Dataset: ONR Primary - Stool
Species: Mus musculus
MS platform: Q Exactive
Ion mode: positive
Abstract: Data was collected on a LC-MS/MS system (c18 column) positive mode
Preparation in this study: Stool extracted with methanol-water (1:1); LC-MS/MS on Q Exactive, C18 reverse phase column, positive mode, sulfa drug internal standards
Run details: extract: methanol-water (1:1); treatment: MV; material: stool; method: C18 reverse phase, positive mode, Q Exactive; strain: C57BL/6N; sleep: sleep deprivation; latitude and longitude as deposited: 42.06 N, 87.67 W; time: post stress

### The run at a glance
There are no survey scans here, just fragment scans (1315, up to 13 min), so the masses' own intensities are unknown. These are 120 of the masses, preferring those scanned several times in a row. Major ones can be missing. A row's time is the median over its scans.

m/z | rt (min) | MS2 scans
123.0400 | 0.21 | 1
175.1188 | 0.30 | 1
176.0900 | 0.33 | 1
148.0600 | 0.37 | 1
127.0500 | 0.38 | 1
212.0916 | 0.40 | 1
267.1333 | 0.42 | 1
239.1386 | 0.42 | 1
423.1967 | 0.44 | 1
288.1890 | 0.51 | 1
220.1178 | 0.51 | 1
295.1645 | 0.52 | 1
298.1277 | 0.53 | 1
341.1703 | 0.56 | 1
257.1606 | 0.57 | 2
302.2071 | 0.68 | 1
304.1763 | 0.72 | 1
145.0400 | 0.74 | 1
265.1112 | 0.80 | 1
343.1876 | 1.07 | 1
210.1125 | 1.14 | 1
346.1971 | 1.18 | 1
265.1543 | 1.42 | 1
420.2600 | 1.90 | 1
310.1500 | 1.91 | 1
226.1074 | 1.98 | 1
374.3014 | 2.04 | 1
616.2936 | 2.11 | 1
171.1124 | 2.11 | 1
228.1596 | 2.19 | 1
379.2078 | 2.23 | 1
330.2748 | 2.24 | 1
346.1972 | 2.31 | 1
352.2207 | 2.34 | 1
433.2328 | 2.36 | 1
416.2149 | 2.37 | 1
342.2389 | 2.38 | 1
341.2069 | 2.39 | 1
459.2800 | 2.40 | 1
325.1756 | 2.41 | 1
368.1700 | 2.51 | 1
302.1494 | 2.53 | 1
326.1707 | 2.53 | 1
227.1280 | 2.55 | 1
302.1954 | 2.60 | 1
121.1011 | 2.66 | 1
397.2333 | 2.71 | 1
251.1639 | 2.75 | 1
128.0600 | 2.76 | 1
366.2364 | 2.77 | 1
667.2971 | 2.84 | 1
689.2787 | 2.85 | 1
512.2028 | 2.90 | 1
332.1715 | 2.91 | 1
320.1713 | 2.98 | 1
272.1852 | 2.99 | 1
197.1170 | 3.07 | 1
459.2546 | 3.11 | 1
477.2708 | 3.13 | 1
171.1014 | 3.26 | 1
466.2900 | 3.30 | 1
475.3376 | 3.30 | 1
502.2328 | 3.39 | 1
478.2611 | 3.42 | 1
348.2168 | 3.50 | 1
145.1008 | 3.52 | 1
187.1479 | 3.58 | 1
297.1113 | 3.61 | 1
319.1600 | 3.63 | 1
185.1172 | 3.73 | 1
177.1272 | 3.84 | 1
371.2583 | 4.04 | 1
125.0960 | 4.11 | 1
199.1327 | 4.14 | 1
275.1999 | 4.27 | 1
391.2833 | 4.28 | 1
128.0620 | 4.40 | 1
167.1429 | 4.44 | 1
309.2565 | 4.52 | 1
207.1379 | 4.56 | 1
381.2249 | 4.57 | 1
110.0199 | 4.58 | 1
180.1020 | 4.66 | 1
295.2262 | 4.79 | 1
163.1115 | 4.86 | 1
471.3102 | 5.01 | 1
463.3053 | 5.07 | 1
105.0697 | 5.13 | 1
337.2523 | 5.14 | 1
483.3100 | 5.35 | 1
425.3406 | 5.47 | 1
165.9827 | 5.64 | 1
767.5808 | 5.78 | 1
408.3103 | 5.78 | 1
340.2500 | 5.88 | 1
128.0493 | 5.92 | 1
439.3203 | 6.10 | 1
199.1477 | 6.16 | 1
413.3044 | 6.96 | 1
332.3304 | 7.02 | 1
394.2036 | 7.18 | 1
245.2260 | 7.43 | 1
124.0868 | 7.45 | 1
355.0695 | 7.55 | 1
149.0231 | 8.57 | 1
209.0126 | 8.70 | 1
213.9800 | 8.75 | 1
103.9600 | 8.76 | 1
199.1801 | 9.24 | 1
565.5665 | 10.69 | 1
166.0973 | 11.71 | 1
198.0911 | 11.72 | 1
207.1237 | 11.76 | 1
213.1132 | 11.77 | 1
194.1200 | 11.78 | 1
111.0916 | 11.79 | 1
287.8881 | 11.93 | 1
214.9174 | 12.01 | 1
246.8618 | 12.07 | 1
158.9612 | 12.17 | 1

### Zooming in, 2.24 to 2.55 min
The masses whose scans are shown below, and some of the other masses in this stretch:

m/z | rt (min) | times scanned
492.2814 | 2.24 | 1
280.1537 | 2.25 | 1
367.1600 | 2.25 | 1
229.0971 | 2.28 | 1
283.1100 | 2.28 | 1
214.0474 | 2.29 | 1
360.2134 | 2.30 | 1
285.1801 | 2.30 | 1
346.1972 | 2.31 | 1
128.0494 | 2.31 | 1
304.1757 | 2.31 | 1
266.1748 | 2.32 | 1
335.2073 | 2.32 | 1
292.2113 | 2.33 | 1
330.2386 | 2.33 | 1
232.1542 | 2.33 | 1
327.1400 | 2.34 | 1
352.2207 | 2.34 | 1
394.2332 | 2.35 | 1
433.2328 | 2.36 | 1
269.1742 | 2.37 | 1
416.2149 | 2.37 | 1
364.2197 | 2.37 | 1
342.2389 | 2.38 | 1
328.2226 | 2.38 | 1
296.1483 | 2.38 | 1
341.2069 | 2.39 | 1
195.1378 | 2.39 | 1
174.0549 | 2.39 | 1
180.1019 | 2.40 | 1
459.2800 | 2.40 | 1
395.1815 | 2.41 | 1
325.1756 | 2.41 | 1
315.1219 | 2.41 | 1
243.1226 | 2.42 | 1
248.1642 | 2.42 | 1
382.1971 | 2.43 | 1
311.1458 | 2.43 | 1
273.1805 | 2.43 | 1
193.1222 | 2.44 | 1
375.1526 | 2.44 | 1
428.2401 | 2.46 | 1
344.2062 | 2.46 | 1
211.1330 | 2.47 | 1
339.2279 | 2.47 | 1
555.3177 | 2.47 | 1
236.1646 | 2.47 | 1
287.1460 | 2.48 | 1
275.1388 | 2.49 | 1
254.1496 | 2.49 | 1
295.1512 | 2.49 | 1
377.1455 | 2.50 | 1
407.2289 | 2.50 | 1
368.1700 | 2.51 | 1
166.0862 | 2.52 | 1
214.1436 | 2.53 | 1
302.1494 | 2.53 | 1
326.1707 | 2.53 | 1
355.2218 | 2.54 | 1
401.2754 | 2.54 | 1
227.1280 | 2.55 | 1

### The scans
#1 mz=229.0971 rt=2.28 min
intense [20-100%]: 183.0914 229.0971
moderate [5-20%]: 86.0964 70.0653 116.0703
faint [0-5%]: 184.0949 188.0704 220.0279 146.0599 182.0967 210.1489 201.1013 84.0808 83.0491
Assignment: Tentative composition C13H13N2O2+. (p = 0.76).
Structure candidates for C13H12N2O2 [M+H]+, most likely first: CC1=NC(C(=O)O)Cc2c1[nH]c1ccccc21 (0.32); not listed (0.68)
Peak formulas, by exact mass: 70.0653 C4H8N+; 183.0914 C12H11N2+ loss of CH2O2; 188.0704 C11H10NO2+ loss of C2H3N; 229.0971 precursor

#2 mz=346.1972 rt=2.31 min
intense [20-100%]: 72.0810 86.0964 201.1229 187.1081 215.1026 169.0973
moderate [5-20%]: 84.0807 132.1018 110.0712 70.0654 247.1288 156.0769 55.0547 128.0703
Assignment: C15H28N3O6+; most likely C15H27N3O6 as [M+H]+. No structure assigned. (p = 0.97).
Structure candidates for C15H27N3O6 [M+H]+, most likely first: Val-Asp-Ile, CCC(C)C(NC(=O)C(CC(=O)O)NC(=O)C(N)C(C)C)C(=O)O (0.09); Val-Asp-Leu, CC(C)CC(NC(=O)C(CC(=O)O)NC(=O)C(N)C(C)C)C(=O)O (0.07); not listed (0.84)
Peak formulas, by exact mass: 55.0547 C4H7+; 70.0654 C4H8N+; 72.0810 C4H10N+; 84.0807 C5H10N+; 86.0964 C5H12N+; 110.0712 C5H8N3+; 128.0703 C6H10NO2+; 132.1018 C6H14NO2+; 156.0769 C6H10N3O2+; 169.0973 C8H13N2O2+; 187.1081 C8H15N2O3+; 201.1229 C9H17N2O3+; 215.1026 C9H15N2O4+; 247.1288 C10H19N2O5+ loss of C5H9NO

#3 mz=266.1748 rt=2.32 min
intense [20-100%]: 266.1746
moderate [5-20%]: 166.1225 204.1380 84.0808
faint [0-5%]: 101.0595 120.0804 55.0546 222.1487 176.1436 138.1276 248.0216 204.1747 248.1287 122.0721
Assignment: Ion formula C15H24NO3+; adduct and structure open. (p = 0.99).
Peak formulas, by exact mass: 55.0546 C4H7+; 84.0808 C5H10N+; 101.0595 C5H9O2+; 120.0804 C8H10N+; 138.1276 C9H16N+; 166.1225 C10H16NO+; 176.1436 C12H18N+ loss of C3H6O3; 204.1380 C13H18NO+ loss of C2H6O2; 204.1747 C14H22N+ loss of CH2O3; 222.1487 C13H20NO2+ loss of C2H4O; 266.1746 precursor

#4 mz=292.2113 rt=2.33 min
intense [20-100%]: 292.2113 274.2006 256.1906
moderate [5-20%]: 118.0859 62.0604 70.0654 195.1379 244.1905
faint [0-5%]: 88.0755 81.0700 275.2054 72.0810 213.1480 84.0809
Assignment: C14H30NO5+; most likely C14H29NO5 as [M+H]+. No structure assigned. (p = 0.88).
Peak formulas, by exact mass: 62.0604 C2H8NO+; 70.0654 C4H8N+; 72.0810 C4H10N+; 81.0700 C6H9+; 84.0809 C5H10N+; 88.0755 C4H10NO+; 118.0859 C5H12NO2+; 195.1379 C12H19O2+; 213.1480 C12H21O3+; 244.1905 C13H26NO3+ loss of CH4O2; 256.1906 C14H26NO3+ loss of 2 H2O; 274.2006 C14H28NO4+ loss of H2O; 292.2113 precursor

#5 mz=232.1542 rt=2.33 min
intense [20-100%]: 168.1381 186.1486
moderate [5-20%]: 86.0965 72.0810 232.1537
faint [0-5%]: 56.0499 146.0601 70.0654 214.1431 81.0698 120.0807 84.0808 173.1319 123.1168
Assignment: Ion formula C11H22NO4+; adduct and structure open. (p = 1.00).
Peak formulas, by exact mass: 56.0499 C3H6N+; 70.0654 C4H8N+; 72.0810 C4H10N+; 86.0965 C5H12N+; 168.1381 C10H18NO+ loss of CH2O2 + H2O; 186.1486 C10H20NO2+ loss of CH2O2; 214.1431 C11H20NO3+ loss of H2O; 232.1537 precursor

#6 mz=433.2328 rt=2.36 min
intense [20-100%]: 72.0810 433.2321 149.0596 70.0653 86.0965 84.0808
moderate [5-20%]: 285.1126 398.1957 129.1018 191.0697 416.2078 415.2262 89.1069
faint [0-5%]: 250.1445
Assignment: Ion formula C23H33N2O6+; adduct and structure open. (p = 0.99).
Peak formulas, by exact mass: 70.0653 C4H8N+; 72.0810 C4H10N+; 84.0808 C5H10N+; 86.0965 C5H12N+; 89.1069 C4H13N2+; 129.1018 C6H13N2O+; 149.0596 C9H9O2+; 191.0697 C11H11O3+; 250.1445 C14H20NO3+; 285.1126 C17H17O4+; 398.1957 C23H28NO5+ loss of H2O + NH3; 416.2078 C23H30NO6+ loss of NH3; 433.2321 precursor

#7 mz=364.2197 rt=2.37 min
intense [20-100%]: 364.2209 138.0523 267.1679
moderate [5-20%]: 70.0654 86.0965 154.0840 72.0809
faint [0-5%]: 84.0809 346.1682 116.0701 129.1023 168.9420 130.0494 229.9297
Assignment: C17H31N3NaO4+; most likely C17H31N3O4 as [M+Na]+. No structure assigned. (p = 0.95).
Structure candidates for C17H31N3O4 [M+Na]+, most likely first: Ile-Leu-Pro, CCC(C)C(N)C(=O)NC(CC(C)C)C(=O)N1CCCC1C(=O)O (0.06); Ile-Ile-Pro, CCC(C)C(N)C(=O)NC(C(=O)N1CCCC1C(=O)O)C(C)CC (0.05); not listed (0.89)
Peak formulas, by exact mass: 70.0654 C4H8N+; 72.0809 C4H10N+; 84.0809 C5H10N+; 86.0965 C5H12N+; 116.0701 C5H10NO2+; 129.1023 C6H13N2O+; 130.0494 C5H8NO3+; 138.0523 C5H9NNaO2+; 154.0840 C6H13NNaO2+; 267.1679 C12H24N2NaO3+ loss of C5H7NO; 364.2209 precursor

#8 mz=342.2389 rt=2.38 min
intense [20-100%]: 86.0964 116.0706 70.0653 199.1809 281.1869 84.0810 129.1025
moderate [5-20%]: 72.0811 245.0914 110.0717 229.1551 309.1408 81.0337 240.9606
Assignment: Appears at about the same time as scan 7, and together they fit one molecule, C17H31N3O4, as [M+Na]+ there and [M+H]+ here. Tentatively Leu-Ile-Pro, CCC(C)C(NC(=O)C(N)CC(C)C)C(=O)N1CCCC1C(=O)O or a related isomer (C17H31N3O4, [M+H]+). (p = 0.51).
Peak formulas, by exact mass: 70.0653 C4H8N+; 72.0811 C4H10N+; 81.0337 C5H5O+; 84.0810 C5H10N+; 86.0964 C5H12N+; 110.0717 C5H8N3+; 116.0706 C5H10NO2+; 129.1025 C6H13N2O+; 199.1809 C11H23N2O+; 229.1551 C11H21N2O3+; 281.1869 C15H25N2O3+ loss of C2H7NO

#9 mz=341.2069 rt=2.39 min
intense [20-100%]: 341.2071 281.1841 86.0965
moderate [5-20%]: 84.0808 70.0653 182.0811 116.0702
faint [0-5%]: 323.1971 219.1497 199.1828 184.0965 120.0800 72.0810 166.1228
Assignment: Mass differences fit H2O to 323.1971. Low-mass fragments fit 166.1228 C10H16NO+, 120.0800 C8H10N+, 116.0702 C5H10NO2+, 86.0965 C5H12N+, 84.0808 C5H10N+, 72.0810 C4H10N+, 70.0653 C4H8N+. Possible markers: 86.0965 (leucine or isoleucine immonium), 84.0808 (lysine or pipecolate immonium), 70.0653 (proline immonium).

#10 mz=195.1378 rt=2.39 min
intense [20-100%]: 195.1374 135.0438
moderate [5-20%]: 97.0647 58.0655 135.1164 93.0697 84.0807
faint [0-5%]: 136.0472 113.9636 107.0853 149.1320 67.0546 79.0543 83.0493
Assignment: Mass differences fit C2H4O2 to 135.1164. Low-mass fragments fit 149.1320 C11H17+, 135.1164 C10H15+, 107.0853 C8H11+, 97.0647 C6H9O+, 93.0697 C7H9+, 83.0493 C5H7O+, 79.0543 C6H7+, 67.0546 C5H7+, 58.0655 C3H8N+.

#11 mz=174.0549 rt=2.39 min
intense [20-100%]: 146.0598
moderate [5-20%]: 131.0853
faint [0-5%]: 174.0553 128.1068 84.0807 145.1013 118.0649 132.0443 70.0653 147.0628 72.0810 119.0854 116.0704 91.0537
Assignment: Ion formula C10H8NO2+; adduct and structure open. (p = 0.99).
Structure candidates, most likely first: N-Phenylmaleimide, O=C1C=CC(=O)N1c1ccccc1 as [M+H]+ (0.09); (2-oxo-2,3-dihydro-1H-indol-3-yl)acetic acid, O=C(O)CC1C(O)=Nc2ccccc21 as [M+H-H2O]+ (0.06); not listed (0.85)
Peak formulas, by exact mass: 146.0598 C9H8NO+ loss of CO; 174.0553 precursor

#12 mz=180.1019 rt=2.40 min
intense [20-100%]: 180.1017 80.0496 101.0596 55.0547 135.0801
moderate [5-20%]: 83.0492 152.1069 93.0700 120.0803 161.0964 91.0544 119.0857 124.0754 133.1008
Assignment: Ion formula C10H14NO2+; adduct and structure open. (p = 0.99).
Structure candidates for C10H14NO2 [M]+, most likely first: carboxybutylpyridinium, O=C(O)CCCC[n+]1ccccc1 (0.23); not listed (0.77)
Peak formulas, by exact mass: 55.0547 C4H7+; 80.0496 C5H6N+; 83.0492 C5H7O+ loss of C5H7NO; 91.0544 C7H7+ loss of C3H7NO2; 93.0700 C7H9+ loss of C3H5NO2; 101.0596 C5H9O2+ loss of C5H5N; 119.0857 C9H11+ loss of CH3NO2; 120.0803 C8H10N+ loss of C2H4O2; 124.0754 C7H10NO+ loss of C3H4O; 135.0801 C9H11O+ loss of CH3NO; 152.1069 C9H14NO+ loss of CO; 180.1017 precursor

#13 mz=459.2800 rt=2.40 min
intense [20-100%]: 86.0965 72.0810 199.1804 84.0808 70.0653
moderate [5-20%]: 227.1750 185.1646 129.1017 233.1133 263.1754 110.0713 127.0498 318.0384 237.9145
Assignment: Low-mass fragments fit 127.0498 C5H7N2O2+, 110.0713 C5H8N3+, 86.0965 C5H12N+, 84.0808 C5H10N+, 72.0810 C4H10N+, 70.0653 C4H8N+. Possible markers: 86.0965 (leucine or isoleucine immonium), 84.0808 (lysine or pipecolate immonium), 70.0653 (proline immonium). Formula candidates: C21H39N4O7+ 0.10.

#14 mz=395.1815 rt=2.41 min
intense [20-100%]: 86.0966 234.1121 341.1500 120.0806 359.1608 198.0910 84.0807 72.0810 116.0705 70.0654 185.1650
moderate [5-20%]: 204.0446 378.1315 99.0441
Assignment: C19H27N2O7+; most likely C19H26N2O7 as [M+H]+. No structure assigned. (p = 0.88).
Peak formulas, by exact mass: 70.0654 C4H8N+; 72.0810 C4H10N+; 84.0807 C5H10N+; 86.0966 C5H12N+; 99.0441 C5H7O2+; 116.0705 C5H10NO2+; 120.0806 C8H10N+; 185.1650 C10H21N2O+; 198.0910 C13H12NO+; 234.1121 C13H16NO3+; 341.1500 C19H21N2O4+ loss of 3 H2O; 359.1608 C19H23N2O5+ loss of 2 H2O

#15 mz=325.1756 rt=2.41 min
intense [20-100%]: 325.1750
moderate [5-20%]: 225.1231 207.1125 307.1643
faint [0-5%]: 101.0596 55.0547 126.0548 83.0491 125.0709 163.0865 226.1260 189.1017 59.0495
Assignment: Tentative composition C16H25N2O5+. (p = 0.80).
Peak formulas, by exact mass: 55.0547 C4H7+; 59.0495 C3H7O+; 83.0491 C5H7O+; 101.0596 C5H9O2+; 125.0709 C6H9N2O+; 126.0548 C6H8NO2+; 163.0865 C9H11N2O+; 189.1017 C11H13N2O+; 207.1125 C11H15N2O2+; 225.1231 C11H17N2O3+; 307.1643 C16H23N2O4+ loss of H2O; 325.1750 precursor

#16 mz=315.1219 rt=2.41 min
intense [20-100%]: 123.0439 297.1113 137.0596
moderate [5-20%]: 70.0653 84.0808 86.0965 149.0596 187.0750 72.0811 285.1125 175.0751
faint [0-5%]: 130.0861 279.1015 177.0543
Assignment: Mass differences fit H2O to 297.1113. Low-mass fragments fit 123.0439 C7H7O2+, 86.0965 C5H12N+, 84.0808 C5H10N+, 72.0811 C4H10N+, 70.0653 C4H8N+. Possible markers: 86.0965 (leucine or isoleucine immonium), 84.0808 (lysine or pipecolate immonium), 70.0653 (proline immonium).

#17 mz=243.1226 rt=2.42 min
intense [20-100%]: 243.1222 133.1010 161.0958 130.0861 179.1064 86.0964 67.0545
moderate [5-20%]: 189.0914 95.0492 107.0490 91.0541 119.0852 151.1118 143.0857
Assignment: Mass differences fit 3 H2O to 189.0914, CH2O2 + H2O to 179.1064. Low-mass fragments fit 151.1118 C10H15O+, 133.1010 C10H13+, 119.0852 C9H11+, 107.0490 C7H7O+, 95.0492 C6H7O+, 91.0541 C7H7+, 86.0964 C5H12N+, 67.0545 C5H7+. Possible markers: 91.0541 (benzyl or tropylium), 86.0964 (leucine or isoleucine immonium).

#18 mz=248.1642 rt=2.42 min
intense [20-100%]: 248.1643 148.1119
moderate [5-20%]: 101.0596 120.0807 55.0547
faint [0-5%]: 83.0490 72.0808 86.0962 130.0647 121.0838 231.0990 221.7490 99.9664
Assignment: Ion formula C15H22NO2+; adduct and structure open. (p = 1.00).
Peak formulas, by exact mass: 55.0547 C4H7+; 72.0808 C4H10N+; 83.0490 C5H7O+; 86.0962 C5H12N+; 101.0596 C5H9O2+; 120.0807 C8H10N+; 148.1119 C10H14N+; 248.1643 precursor

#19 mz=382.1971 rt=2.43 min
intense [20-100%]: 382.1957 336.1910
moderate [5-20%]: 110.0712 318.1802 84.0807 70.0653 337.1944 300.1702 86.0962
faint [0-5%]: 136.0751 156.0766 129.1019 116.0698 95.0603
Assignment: C18H28N3O6+; most likely C18H27N3O6 as [M+H]+. No structure assigned. A better scan would help confirm this. (p = 0.86).
Peak formulas, by exact mass: 70.0653 C4H8N+; 84.0807 C5H10N+; 86.0962 C5H12N+; 110.0712 C5H8N3+; 300.1702 C17H22N3O2+; 318.1802 C17H24N3O3+ loss of CH2O2 + H2O; 336.1910 C17H26N3O4+ loss of CH2O2; 382.1957 precursor

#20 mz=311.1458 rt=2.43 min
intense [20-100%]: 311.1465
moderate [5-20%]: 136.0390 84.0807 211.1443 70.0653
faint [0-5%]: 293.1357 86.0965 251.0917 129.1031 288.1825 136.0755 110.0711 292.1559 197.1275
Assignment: Mass differences fit H2O to 293.1357. Formula candidates: C12H19N6O4+ 0.77. Top candidate: [M+H]+ of C12H18N6O4. Under C12H19N6O4+: peaks explained: 293.1357 C12H17N6O3+, 197.1275 C10H17N2O2+, 136.0755 C8H10NO+, 136.0390 C7H6NO2+, 129.1031 C6H13N2O+, 110.0711 C5H8N3+, 86.0965 C5H12N+, 84.0807 C5H10N+, 70.0653 C4H8N+.

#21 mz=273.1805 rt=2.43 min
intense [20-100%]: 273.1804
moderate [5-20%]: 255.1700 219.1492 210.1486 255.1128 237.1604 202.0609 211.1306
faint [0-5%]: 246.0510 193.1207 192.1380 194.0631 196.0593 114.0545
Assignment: C13H25N2O4+; most likely C13H24N2O4 as [M+H]+. No structure assigned. (p = 0.86).
Peak formulas, by exact mass: 114.0545 C5H8NO2+; 192.1380 C12H18NO+; 210.1486 C12H20NO2+ loss of CH5NO2; 219.1492 C13H19N2O+ loss of 3 H2O; 237.1604 C13H21N2O2+ loss of 2 H2O; 255.1700 C13H23N2O3+ loss of H2O; 273.1804 precursor

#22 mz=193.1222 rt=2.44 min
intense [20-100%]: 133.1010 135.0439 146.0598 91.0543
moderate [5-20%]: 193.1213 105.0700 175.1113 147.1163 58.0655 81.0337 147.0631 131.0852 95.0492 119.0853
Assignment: Ion formula C12H17O2+; adduct and structure open. (p = 1.00).
Peak formulas, by exact mass: 81.0337 C5H5O+; 91.0543 C7H7+; 95.0492 C6H7O+ loss of C6H10O; 105.0700 C8H9+ loss of C4H8O2; 119.0853 C9H11+ loss of C3H6O2; 131.0852 C10H11+ loss of C2H6O2; 133.1010 C10H13+ loss of C2H4O2; 135.0439 C8H7O2+ loss of C4H10; 147.1163 C11H15+ loss of CH2O2; 175.1113 C12H15O+ loss of H2O; 193.1213 precursor

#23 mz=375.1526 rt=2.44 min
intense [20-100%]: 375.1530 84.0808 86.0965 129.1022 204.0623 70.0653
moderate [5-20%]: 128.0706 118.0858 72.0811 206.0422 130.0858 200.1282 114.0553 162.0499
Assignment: Low-mass fragments fit 129.1022 C6H13N2O+, 128.0706 C6H10NO2+, 118.0858 C5H12NO2+, 114.0553 C5H8NO2+, 86.0965 C5H12N+, 84.0808 C5H10N+, 72.0811 C4H10N+, 70.0653 C4H8N+. Possible markers: 86.0965 (leucine or isoleucine immonium), 84.0808 (lysine or pipecolate immonium), 70.0653 (proline immonium).

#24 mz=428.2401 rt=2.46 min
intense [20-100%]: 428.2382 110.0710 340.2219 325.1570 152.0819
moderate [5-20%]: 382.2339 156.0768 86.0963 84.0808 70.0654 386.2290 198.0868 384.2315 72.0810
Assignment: Mass differences fit C2H2O to 386.2290, CH2O2 to 382.2339. Low-mass fragments fit 156.0768 C6H10N3O2+, 152.0819 C7H10N3O+, 110.0710 C5H8N3+, 86.0963 C5H12N+, 84.0808 C5H10N+, 72.0810 C4H10N+, 70.0654 C4H8N+. Possible markers: 110.0710 (histidine immonium), 86.0963 (leucine or isoleucine immonium), 84.0808 (lysine or pipecolate immonium).

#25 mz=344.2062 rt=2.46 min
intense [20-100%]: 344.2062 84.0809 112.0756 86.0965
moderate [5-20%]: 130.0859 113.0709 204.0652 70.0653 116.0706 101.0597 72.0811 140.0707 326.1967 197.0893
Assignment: Formula C17H29NO6 ([M+H]+), rings plus double bonds: 4. No structure assigned.
Peak formulas, by exact mass: 70.0653 C4H8N+; 72.0811 C4H10N+; 84.0809 C5H10N+; 86.0965 C5H12N+; 101.0597 C5H9O2+; 112.0756 C6H10NO+; 116.0706 C5H10NO2+; 130.0859 C6H12NO2+; 140.0707 C7H10NO2+; 326.1967 C17H28NO5+ loss of H2O; 344.2062 precursor

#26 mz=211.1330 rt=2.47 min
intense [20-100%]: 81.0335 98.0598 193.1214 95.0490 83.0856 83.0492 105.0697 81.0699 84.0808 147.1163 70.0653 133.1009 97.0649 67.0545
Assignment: Mass differences fit CH2O2 + H2O to 147.1163. Low-mass fragments fit 147.1163 C11H15+, 133.1009 C10H13+, 105.0697 C8H9+, 97.0649 C6H9O+, 95.0490 C6H7O+, 83.0856 C6H11+, 83.0492 C5H7O+, 81.0699 C6H9+, 81.0335 C5H5O+, 67.0545 C5H7+.

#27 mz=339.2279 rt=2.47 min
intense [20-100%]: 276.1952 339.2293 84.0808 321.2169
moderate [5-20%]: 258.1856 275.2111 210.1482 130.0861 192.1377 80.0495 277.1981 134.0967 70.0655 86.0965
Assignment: Tentative composition C18H31N2O4+. (p = 0.64).
Structure candidates for C18H30N2O4 [M+H]+, most likely first: NC(CCCCn1cccc1CCCCCCCC(=O)O)C(=O)O (in silico) (0.16); not listed (0.84)
Peak formulas, by exact mass: 70.0655 C4H8N+; 80.0495 C5H6N+; 84.0808 C5H10N+; 86.0965 C5H12N+; 130.0861 C6H12NO2+; 134.0967 C9H12N+; 192.1377 C12H18NO+; 210.1482 C12H20NO2+; 258.1856 C17H24NO+; 275.2111 C17H27N2O+ loss of CH2O2 + H2O; 276.1952 C17H26NO2+ loss of CH5NO2; 321.2169 C18H29N2O3+ loss of H2O; 339.2293 precursor

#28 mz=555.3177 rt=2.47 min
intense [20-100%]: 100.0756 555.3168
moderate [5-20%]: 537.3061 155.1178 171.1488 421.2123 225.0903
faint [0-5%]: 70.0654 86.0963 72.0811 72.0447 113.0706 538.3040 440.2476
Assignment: Tentative composition C30H43N4O6+. A better scan would help confirm this. (p = 0.69).
Peak formulas, by exact mass: 70.0654 C4H8N+; 100.0756 C5H10NO+; 155.1178 C8H15N2O+; 171.1488 C9H19N2O+; 225.0903 C15H13O2+; 421.2123 C25H29N2O4+; 537.3061 C30H41N4O5+ loss of H2O; 555.3168 precursor

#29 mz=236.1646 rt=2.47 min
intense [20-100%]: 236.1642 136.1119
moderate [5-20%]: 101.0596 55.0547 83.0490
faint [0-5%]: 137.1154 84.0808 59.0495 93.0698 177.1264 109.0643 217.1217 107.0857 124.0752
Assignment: Ion formula C14H22NO2+; adduct and structure open. (p = 1.00).
Peak formulas, by exact mass: 55.0547 C4H7+; 83.0490 C5H7O+; 101.0596 C5H9O2+; 136.1119 C9H14N+; 236.1642 precursor

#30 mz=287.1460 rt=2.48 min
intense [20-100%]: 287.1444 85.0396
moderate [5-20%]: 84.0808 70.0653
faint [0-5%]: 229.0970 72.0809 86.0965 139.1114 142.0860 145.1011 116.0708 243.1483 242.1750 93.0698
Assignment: Low-mass fragments fit 145.1011 C11H13+, 93.0698 C7H9+, 86.0965 C5H12N+, 85.0396 C3H5N2O+, 84.0808 C5H10N+, 72.0809 C4H10N+, 70.0653 C4H8N+. Possible markers: 84.0808 (lysine or pipecolate immonium), 70.0653 (proline immonium). Formula candidates: C10H19N6O4+ 0.38.

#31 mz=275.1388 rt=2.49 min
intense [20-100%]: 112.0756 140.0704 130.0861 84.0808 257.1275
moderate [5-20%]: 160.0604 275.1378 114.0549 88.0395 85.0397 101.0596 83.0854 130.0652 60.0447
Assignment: C15H19N2O3+; most likely C15H18N2O3 as [M+H]+. No structure assigned. (p = 0.95).
Structure candidates for C15H18N2O3 [M+H]+, most likely first: O=C(O)CCCCNCC(=O)c1c[nH]c2ccccc12 (in silico) (0.10); not listed (0.90)
Peak formulas, by exact mass: 60.0447 C2H6NO+; 83.0854 C6H11+; 84.0808 C5H10N+; 85.0397 C3H5N2O+; 88.0395 C3H6NO2+; 101.0596 C5H9O2+; 112.0756 C6H10NO+; 114.0549 C5H8NO2+; 130.0652 C9H8N+; 130.0861 C6H12NO2+; 140.0704 C7H10NO2+; 257.1275 C15H17N2O2+ loss of H2O; 275.1378 precursor

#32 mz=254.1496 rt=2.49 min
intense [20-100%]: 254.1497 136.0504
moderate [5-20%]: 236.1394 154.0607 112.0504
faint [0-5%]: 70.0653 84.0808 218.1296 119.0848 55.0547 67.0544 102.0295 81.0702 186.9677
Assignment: Tentative composition C12H20N3O3+. (p = 0.70).
Peak formulas, by exact mass: 55.0547 C4H7+; 67.0544 C5H7+; 70.0653 C4H8N+; 81.0702 C6H9+; 84.0808 C5H10N+; 112.0504 C4H6N3O+; 119.0848 C9H11+; 136.0504 C6H6N3O+; 154.0607 C6H8N3O2+; 218.1296 C12H16N3O+ loss of 2 H2O; 236.1394 C12H18N3O2+ loss of H2O; 254.1497 precursor

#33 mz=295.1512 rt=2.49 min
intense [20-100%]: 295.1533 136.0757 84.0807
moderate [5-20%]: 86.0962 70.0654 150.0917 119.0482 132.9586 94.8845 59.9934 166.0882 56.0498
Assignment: Low-mass fragments fit 136.0757 C8H10NO+, 86.0962 C5H12N+, 84.0807 C5H10N+, 70.0654 C4H8N+, 56.0498 C3H6N+. Possible markers: 136.0757 (tyrosine immonium), 86.0962 (leucine or isoleucine immonium), 84.0807 (lysine or pipecolate immonium).

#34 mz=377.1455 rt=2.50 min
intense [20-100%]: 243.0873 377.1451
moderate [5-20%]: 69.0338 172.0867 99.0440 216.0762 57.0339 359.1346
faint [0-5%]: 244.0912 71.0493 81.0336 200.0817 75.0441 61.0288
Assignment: [M+H]+, C17H20N4O6, Cc1cc2nc3c(=O)[nH]c(=O)nc-3n(CC(O)C(O)C(O)CO)c2cc1C, Riboflavin [level 2].
Peak formulas, by exact mass: 57.0339 C3H5O+; 61.0288 C2H5O2+; 69.0338 C4H5O+; 71.0493 C4H7O+; 75.0441 C3H7O2+; 81.0336 C5H5O+; 99.0440 C5H7O2+; 172.0867 C10H10N3+; 200.0817 C11H10N3O+; 216.0762 C11H10N3O2+; 243.0873 C12H11N4O2+; 359.1346 C17H19N4O5+ loss of H2O; 377.1451 precursor

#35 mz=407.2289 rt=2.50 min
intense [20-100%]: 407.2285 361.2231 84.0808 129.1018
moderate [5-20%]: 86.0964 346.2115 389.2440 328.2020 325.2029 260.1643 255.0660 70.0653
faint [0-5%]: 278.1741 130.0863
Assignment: Mass differences fit CH2O2 to 361.2231. Low-mass fragments fit 130.0863 C6H12NO2+, 86.0964 C5H12N+, 84.0808 C5H10N+, 70.0653 C4H8N+. Possible markers: 86.0964 (leucine or isoleucine immonium), 84.0808 (lysine or pipecolate immonium). Formula candidates: C20H31N4O5+ 0.44.

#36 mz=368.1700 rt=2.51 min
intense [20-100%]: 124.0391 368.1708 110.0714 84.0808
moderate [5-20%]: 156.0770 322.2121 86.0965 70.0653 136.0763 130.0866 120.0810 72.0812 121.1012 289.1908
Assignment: Low-mass fragments fit 136.0763 C8H10NO+, 130.0866 C6H12NO2+, 124.0391 C6H6NO2+, 121.1012 C9H13+, 120.0810 C8H10N+, 110.0714 C5H8N3+, 86.0965 C5H12N+, 84.0808 C5H10N+, 72.0812 C4H10N+, 70.0653 C4H8N+. Possible markers: 110.0714 (histidine immonium), 84.0808 (lysine or pipecolate immonium).

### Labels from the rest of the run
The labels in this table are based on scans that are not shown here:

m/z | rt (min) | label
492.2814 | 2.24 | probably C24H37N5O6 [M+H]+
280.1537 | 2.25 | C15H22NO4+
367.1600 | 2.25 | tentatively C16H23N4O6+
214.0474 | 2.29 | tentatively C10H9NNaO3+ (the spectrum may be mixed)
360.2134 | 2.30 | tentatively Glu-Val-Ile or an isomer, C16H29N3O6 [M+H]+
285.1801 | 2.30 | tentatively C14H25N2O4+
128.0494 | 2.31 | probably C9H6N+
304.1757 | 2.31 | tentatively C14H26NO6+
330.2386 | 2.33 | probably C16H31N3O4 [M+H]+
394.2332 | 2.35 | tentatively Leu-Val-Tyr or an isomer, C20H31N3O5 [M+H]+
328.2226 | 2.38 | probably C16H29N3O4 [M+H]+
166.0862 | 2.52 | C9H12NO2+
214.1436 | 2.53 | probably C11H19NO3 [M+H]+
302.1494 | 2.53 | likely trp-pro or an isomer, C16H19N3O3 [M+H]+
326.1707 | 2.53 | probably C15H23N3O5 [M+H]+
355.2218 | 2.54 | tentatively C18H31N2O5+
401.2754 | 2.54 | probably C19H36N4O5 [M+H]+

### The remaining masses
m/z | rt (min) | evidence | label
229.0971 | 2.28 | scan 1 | tentatively C13H13N2O2+
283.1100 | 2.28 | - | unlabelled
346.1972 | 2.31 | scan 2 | probably C15H27N3O6 [M+H]+
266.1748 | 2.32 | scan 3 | C15H24NO3+
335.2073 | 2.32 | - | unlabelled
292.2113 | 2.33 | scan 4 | probably C14H29NO5 [M+H]+
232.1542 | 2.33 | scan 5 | C11H22NO4+
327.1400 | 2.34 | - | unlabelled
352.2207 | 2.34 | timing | probably [M+Na]+ of the molecule that gives 330.2386 (C16H31N3O4)
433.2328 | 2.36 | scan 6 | C23H33N2O6+
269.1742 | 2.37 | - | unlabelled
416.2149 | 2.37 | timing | probably [M+Na]+ of the molecule that gives 394.2332 (tentatively Leu-Val-Tyr or an isomer)
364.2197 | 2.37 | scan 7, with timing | probably [M+Na]+ of the molecule that gives 342.2389 (tentatively Leu-Ile-Pro or an isomer)
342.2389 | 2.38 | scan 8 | tentatively Leu-Ile-Pro or an isomer, C17H31N3O4 [M+H]+
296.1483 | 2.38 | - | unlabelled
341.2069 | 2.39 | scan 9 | unlabelled
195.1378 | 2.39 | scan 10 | unlabelled
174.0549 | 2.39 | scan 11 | C10H8NO2+
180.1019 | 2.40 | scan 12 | C10H14NO2+
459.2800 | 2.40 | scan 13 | unlabelled
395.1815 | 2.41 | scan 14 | probably C19H26N2O7 [M+H]+
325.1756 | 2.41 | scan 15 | tentatively C16H25N2O5+
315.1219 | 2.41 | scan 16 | unlabelled
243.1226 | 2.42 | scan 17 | unlabelled
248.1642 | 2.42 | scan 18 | C15H22NO2+
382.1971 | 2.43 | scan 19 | probably C18H27N3O6 [M+H]+
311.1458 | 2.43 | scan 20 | unlabelled
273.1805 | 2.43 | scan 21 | probably C13H24N2O4 [M+H]+
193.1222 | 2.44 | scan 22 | C12H17O2+
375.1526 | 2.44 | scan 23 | unlabelled
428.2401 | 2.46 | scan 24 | unlabelled
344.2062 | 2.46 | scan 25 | probably C17H29NO6 [M+H]+
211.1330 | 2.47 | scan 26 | unlabelled
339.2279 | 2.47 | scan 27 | tentatively C18H31N2O4+
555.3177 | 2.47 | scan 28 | tentatively C30H43N4O6+
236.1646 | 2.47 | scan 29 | C14H22NO2+
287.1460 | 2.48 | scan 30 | unlabelled
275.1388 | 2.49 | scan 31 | probably C15H18N2O3 [M+H]+
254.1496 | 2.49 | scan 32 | tentatively C12H20N3O3+
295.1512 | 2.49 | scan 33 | unlabelled
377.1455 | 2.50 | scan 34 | putatively Riboflavin, C17H20N4O6 [M+H]+
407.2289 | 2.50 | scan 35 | unlabelled
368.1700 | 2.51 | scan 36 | unlabelled
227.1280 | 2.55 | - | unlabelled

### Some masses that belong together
- At 2.33 min, 2 masses probably come from one molecule, C16H31N3O4: 330.2386 [M+H]+ and 352.2207 [M+Na]+.
- At 2.35 min, 2 masses probably come from one molecule, tentatively Leu-Val-Tyr or an isomer (C20H31N3O5): 394.2332 [M+H]+ and 416.2149 [M+Na]+.
- At 2.38 min, 2 masses probably come from one molecule, tentatively Leu-Ile-Pro or an isomer (C17H31N3O4): 342.2389 [M+H]+ and 364.2197 [M+Na]+.